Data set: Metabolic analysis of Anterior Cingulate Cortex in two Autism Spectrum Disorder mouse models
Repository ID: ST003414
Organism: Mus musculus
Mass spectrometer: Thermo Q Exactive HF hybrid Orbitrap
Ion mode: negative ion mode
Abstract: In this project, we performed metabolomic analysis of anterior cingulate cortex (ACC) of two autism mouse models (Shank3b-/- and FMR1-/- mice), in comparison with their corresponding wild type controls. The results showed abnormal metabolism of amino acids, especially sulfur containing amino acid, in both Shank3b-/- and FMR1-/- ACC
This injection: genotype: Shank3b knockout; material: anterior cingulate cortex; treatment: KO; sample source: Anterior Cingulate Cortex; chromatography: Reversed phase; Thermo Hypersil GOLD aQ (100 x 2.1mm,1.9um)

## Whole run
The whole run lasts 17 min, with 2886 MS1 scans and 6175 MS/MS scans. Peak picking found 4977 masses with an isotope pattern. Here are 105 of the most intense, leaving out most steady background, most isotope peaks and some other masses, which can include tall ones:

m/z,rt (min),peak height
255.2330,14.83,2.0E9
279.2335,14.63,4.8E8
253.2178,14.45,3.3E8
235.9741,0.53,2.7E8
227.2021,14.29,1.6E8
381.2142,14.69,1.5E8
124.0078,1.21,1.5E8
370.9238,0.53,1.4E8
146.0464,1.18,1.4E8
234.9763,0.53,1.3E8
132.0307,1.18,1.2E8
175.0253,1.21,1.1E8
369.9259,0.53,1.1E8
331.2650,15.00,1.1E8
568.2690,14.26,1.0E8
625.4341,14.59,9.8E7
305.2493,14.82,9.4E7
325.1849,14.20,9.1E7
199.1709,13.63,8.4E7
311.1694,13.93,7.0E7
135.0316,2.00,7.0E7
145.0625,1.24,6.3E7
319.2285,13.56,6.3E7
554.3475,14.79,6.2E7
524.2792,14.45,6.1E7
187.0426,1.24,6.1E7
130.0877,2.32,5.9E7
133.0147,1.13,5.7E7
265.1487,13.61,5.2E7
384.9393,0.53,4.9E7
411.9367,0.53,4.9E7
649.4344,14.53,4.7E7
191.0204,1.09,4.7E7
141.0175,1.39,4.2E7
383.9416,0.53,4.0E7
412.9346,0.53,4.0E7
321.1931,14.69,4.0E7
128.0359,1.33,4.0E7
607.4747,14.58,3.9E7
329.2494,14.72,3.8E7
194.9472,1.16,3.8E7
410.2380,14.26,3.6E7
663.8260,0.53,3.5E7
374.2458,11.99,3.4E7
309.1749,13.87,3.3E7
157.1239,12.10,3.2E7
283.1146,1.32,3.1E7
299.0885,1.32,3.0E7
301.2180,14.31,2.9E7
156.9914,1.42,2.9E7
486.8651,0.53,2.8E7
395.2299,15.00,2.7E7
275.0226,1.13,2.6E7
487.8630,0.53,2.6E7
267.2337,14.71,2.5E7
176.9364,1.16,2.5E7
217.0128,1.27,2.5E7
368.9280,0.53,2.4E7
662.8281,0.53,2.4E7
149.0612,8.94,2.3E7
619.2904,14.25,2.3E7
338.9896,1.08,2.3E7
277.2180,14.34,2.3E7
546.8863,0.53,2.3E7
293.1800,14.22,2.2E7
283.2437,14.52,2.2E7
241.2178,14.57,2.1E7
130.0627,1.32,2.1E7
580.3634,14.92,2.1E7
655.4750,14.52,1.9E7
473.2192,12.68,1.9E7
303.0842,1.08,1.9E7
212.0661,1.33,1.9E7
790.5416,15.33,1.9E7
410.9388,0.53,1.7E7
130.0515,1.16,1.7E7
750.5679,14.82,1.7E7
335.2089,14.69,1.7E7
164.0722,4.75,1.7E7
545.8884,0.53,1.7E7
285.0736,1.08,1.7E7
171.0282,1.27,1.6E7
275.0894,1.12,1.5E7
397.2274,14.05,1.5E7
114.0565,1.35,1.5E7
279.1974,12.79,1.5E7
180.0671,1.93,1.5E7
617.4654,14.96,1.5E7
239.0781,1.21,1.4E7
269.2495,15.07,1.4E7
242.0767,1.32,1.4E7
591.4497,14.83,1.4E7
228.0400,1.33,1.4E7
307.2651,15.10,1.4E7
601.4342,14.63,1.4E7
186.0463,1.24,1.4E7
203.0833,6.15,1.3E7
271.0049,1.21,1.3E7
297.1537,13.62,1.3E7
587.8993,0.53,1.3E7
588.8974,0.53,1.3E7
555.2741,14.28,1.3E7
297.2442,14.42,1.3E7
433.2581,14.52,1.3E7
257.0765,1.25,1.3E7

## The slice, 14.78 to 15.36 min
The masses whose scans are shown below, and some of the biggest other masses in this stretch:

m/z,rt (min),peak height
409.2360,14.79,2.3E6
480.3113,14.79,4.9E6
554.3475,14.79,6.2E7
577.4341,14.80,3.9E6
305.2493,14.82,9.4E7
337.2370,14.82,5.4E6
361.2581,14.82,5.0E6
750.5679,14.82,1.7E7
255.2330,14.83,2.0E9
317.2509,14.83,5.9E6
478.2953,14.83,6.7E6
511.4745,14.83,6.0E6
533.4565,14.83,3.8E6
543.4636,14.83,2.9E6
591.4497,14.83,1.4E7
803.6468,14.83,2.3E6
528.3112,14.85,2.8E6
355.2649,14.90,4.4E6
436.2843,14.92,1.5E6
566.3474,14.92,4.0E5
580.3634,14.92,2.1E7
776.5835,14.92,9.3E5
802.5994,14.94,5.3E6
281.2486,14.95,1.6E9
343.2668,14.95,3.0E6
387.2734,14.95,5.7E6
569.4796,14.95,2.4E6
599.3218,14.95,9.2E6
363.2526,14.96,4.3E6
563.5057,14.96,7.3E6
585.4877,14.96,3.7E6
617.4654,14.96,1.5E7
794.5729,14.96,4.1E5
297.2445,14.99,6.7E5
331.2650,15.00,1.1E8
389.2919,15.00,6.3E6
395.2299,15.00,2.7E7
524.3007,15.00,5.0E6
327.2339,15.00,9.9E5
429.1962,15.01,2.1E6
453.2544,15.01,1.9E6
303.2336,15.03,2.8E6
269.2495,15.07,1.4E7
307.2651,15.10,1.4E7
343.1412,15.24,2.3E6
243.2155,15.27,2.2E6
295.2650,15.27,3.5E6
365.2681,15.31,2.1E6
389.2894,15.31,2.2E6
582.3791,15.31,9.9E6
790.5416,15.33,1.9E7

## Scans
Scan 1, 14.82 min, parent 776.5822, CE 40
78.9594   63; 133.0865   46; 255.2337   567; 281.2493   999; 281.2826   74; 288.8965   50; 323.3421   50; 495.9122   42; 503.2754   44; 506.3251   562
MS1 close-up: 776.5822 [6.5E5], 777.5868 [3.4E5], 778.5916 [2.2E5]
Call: Ion formula probably C42H83NO9P-.
Fragment ions: 78.9594 O3P- | 255.2337 C16H31O2- | 281.2493 C18H33O2-

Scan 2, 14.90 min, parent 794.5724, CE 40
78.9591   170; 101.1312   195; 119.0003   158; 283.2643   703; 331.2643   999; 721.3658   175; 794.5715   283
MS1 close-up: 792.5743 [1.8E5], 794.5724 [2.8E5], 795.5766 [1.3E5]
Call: A weak lead: PE 40:4, C45H82NO8P, [M-H]-.
Fragment ions: 78.9591 O3P- | 283.2643 C18H35O2- | 331.2643 C22H35O2- | 794.5715 C45H81NO8P- precursor

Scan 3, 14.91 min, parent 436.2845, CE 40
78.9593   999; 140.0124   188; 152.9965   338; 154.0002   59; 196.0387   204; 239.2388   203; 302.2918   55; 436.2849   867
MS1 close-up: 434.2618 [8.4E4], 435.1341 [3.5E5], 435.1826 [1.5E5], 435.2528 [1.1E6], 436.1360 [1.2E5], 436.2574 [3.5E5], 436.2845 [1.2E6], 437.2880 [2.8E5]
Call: Ion formula C21H43NO6P-; adduct and structure open. Class: Glycerophospholipids.
Fragment ions: 78.9593 O3P- | 140.0124 C2H7NO4P- | 152.9965 C3H6O5P- | 196.0387 C5H11NO5P- | 239.2388 C16H31O- loss of C5H12NO5P | 436.2849 C21H43NO6P- precursor

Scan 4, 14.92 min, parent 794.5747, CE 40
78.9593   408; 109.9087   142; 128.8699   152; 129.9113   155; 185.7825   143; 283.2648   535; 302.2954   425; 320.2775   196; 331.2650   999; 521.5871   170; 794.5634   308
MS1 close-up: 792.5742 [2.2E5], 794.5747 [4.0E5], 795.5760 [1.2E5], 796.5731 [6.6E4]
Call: C45H81NO8P-; most likely C45H82NO8P as [M-H]-. No structure assigned. Class: Glycerophospholipids. This scan alone may not settle the call.
Fragment ions: 78.9593 O3P- | 283.2648 C18H35O2- | 331.2650 C22H35O2-

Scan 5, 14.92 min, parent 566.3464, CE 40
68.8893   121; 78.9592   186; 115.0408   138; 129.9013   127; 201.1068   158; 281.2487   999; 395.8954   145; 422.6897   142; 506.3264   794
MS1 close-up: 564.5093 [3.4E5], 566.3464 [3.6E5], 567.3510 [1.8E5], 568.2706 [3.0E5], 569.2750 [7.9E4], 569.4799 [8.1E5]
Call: [M+HCOO]- of LPC 18:1, C26H52NO7P (rule-based lipid annotation).
Fragment ions: 78.9592 O3P- | 115.0408 C5H7O3- | 281.2487 C18H33O2- | 506.3264 C25H49NO7P- loss of C2H4O2

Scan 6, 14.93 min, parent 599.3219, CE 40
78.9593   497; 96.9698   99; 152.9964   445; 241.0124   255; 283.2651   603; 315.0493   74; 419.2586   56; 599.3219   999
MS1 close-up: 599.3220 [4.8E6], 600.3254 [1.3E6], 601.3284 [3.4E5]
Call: [M-H]- of LPI 18:0, C27H53O12P (rule-based lipid annotation).
Fragment ions: 78.9593 O3P- | 96.9698 H2O4P- | 152.9964 C3H6O5P- | 241.0124 C6H10O8P- | 283.2651 C18H35O2- | 315.0493 C9H16O10P- | 419.2586 C21H40O6P- loss of C6H12O6 | 599.3219 C27H52O12P- precursor

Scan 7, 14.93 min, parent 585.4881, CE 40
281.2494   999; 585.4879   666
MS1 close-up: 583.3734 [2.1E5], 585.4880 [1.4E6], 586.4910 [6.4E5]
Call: Ion formula C36H66NaO4-; adduct and structure open. Another ion of the same compound would help confirm this.
Fragment ions: 281.2494 C18H33O2- | 585.4879 C36H66NaO4- precursor

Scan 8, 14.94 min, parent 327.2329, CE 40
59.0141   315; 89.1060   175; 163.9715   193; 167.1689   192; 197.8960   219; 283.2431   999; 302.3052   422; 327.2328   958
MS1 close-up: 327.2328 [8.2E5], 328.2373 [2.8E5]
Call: Ion formula C22H31O2-; adduct and structure open. This scan alone may not settle the call.
Fragment ions: 59.0141 C2H3O2- | 283.2431 C21H31- loss of CO2 | 327.2328 C22H31O2- precursor

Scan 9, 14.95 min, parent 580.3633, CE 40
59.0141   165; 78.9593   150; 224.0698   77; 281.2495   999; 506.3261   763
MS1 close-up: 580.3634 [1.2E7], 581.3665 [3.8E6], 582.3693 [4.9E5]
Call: Elutes with scan 5, and the two masses fit one molecule, C26H52NO7P, as [M+HCOO]- there and [M+CH3COO]- here. That would make the ion C28H55NO9P-.
Fragment ions: 59.0141 C2H3O2- | 78.9593 O3P- | 224.0698 C7H15NO5P- | 281.2495 C18H33O2- | 506.3261 C25H49NO7P- loss of C3H6O2

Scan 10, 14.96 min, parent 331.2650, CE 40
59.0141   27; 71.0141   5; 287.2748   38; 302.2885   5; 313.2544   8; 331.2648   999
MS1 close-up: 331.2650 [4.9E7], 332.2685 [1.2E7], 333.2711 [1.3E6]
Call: Ion formula C22H35O2-; adduct and structure open. Class: Fatty Acyls. May be an in-source fragment.
Fragment ions: 59.0141 C2H3O2- | 71.0141 C3H3O2- | 287.2748 C21H35- loss of CO2 | 313.2544 C22H33O- loss of H2O | 331.2648 C22H35O2- precursor

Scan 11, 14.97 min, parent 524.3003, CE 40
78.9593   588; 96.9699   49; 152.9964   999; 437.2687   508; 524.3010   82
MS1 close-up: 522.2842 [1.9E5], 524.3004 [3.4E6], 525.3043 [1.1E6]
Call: Lipid LPS 18:0 (C24H48NO9P, [M-H]-), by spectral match. Belongs to lysophosphatidylserine.
Fragment ions: 78.9593 O3P- | 152.9964 C3H6O5P- | 437.2687 C21H42O7P- loss of C3H5NO2 | 524.3010 C24H47NO9P- precursor

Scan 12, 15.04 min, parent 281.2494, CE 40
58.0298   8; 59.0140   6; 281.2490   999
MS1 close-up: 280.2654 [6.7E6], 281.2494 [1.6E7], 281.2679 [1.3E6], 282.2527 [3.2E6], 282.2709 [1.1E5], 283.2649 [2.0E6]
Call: Ion formula probably C18H33O2-. May be an in-source fragment.

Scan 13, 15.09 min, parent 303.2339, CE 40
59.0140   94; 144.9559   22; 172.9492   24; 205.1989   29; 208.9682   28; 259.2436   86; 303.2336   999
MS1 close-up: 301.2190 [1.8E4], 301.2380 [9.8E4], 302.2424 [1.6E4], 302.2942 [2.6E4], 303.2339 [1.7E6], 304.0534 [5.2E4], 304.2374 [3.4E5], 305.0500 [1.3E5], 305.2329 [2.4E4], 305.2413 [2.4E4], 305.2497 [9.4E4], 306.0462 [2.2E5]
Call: C20H31O2-; most likely C20H32O2 as [M-H]-. No structure assigned. This scan alone may not settle the call.
Fragment ions: 59.0140 C2H3O2- | 259.2436 C19H31- loss of CO2 | 303.2336 C20H31O2- precursor

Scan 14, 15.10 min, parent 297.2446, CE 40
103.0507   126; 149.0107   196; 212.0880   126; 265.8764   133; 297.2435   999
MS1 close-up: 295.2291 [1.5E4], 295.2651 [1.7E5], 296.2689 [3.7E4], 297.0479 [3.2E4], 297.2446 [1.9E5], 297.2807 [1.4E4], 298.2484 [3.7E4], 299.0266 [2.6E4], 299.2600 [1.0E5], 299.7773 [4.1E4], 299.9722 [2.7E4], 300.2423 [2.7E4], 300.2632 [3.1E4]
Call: Ion formula C18H33O3-; adduct and structure open.

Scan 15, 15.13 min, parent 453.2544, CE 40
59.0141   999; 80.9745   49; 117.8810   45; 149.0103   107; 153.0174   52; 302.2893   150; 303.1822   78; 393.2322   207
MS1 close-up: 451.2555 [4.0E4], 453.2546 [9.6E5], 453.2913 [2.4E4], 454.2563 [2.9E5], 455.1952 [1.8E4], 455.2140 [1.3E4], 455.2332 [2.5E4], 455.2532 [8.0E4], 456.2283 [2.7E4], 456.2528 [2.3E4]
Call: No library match. No confident formula. Neutral losses: C2H4O2 to 393.2322.

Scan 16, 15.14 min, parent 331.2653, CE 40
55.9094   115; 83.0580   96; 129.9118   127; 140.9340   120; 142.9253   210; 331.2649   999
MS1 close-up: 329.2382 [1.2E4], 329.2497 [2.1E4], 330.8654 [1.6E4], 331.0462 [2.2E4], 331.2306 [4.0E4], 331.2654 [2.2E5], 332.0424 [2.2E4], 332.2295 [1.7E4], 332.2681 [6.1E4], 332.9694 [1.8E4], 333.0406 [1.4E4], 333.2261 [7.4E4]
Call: Ion formula probably C22H35O2-.

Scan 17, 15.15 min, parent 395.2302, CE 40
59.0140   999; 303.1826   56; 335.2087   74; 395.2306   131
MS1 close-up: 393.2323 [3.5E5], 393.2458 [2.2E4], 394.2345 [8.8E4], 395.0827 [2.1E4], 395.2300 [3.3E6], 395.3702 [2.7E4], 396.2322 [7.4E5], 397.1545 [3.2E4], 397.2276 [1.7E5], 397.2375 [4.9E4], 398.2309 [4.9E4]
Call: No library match. Formula candidates: C18H35O9-, score 0.88. Assuming C18H35O9-: assigned ions: 335.2087 C16H31O7-, 303.1826 C15H27O6-, 59.0140 C2H3O2-.

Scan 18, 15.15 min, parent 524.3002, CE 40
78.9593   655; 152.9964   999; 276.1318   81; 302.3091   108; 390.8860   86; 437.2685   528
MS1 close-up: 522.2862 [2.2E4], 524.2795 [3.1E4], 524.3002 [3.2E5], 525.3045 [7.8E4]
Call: Probably LPS 18:0, C24H48NO9P, as [M-H]-.
Fragment ions: 78.9593 O3P- | 152.9964 C3H6O5P- | 437.2685 C21H42O7P- loss of C3H5NO2

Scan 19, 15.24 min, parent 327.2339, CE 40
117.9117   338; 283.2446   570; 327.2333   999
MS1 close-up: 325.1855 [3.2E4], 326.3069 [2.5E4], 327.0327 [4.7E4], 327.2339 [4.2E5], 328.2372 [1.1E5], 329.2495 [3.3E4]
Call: A weak lead: FA 22:6, C22H32O2, [M-H]-. This scan alone may not settle the call.
Fragment ions: 283.2446 C21H31- loss of CO2 | 327.2333 C22H31O2- precursor

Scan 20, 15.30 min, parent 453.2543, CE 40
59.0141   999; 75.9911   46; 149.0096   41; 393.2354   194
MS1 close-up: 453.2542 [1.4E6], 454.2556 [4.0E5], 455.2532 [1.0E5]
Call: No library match. Formula candidates: C21H43O6P2-, score 0.16.

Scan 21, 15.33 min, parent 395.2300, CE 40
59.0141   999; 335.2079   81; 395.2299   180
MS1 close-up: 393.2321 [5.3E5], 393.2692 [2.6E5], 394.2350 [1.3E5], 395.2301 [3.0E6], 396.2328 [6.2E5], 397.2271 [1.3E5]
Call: Ion formula probably C18H35O9-. Another ion of the same compound would help confirm this.
Fragment ions: 59.0141 C2H3O2- | 335.2079 C16H31O7- loss of C2H4O2 | 395.2299 C18H35O9- precursor

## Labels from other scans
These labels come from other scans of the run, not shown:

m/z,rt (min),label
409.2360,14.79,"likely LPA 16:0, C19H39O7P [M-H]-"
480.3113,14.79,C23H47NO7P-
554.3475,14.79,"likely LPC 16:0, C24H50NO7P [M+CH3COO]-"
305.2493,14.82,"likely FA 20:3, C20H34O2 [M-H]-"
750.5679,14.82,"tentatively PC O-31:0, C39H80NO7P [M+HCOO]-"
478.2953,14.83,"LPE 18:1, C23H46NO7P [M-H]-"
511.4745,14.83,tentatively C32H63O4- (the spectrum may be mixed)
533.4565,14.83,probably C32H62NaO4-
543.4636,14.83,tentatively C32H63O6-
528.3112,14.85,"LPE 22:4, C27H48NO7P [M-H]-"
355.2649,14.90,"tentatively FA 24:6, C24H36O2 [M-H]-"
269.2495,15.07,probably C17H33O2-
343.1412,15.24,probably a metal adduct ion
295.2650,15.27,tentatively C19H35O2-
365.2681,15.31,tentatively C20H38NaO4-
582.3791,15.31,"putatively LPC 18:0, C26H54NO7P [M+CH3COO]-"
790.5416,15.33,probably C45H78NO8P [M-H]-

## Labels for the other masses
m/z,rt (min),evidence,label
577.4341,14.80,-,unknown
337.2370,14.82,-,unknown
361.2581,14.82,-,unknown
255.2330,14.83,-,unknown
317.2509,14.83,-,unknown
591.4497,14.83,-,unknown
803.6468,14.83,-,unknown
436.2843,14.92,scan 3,C21H43NO6P-
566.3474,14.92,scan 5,"LPC 18:1, C26H52NO7P [M+HCOO]-"
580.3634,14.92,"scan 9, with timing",probably [M+CH3COO]- of the molecule that gives 566.3474 (LPC 18:1)
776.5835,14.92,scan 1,tentatively C42H83NO9P-
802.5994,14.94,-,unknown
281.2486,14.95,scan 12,"tentatively C18H33O2-, which with 363.2526, 563.5057 and 585.4877 fits [M-H]- of C18H34O2"
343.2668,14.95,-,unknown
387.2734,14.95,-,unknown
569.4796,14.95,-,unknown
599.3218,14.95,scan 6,"LPI 18:0, C27H53O12P [M-H]-"
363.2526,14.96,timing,probably [M-H+CH3COONa]- of the molecule that gives 281.2486 (tentatively C18H34O2)
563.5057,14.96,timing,probably [2M-H]- of the molecule that gives 281.2486 (tentatively C18H34O2)
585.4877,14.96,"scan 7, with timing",probably [2M+Na-2H]- of the molecule that gives 281.2486 (tentatively C18H34O2)
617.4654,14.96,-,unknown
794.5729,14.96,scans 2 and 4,"tentatively PE 40:4, C45H82NO8P [M-H]-"
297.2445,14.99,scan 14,probably C18H33O3-
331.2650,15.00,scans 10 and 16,C22H35O2-
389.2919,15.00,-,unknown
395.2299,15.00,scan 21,tentatively C18H35O9-
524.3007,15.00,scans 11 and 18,"putatively LPS 18:0, C24H48NO9P [M-H]-"
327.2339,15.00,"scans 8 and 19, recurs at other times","tentatively FA 22:6, C22H32O2 [M-H]- (perhaps background, or a peak's tail)"
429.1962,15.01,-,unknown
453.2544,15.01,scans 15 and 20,unknown
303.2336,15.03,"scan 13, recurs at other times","probably C20H32O2 [M-H]- (perhaps background, or a peak's tail)"
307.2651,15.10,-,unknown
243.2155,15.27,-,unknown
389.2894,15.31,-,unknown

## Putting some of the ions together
- At 14.92 min, 2 masses probably come from one molecule, LPC 18:1 (C26H52NO7P): 566.3474 [M+HCOO]- and 580.3634 [M+CH3COO]-.
- At 14.95 min, 4 masses probably come from one molecule, C18H34O2: 281.2486 [M-H]-, 363.2526 [M-H+CH3COONa]-, 563.5057 [2M-H]- and 585.4877 [2M+Na-2H]-.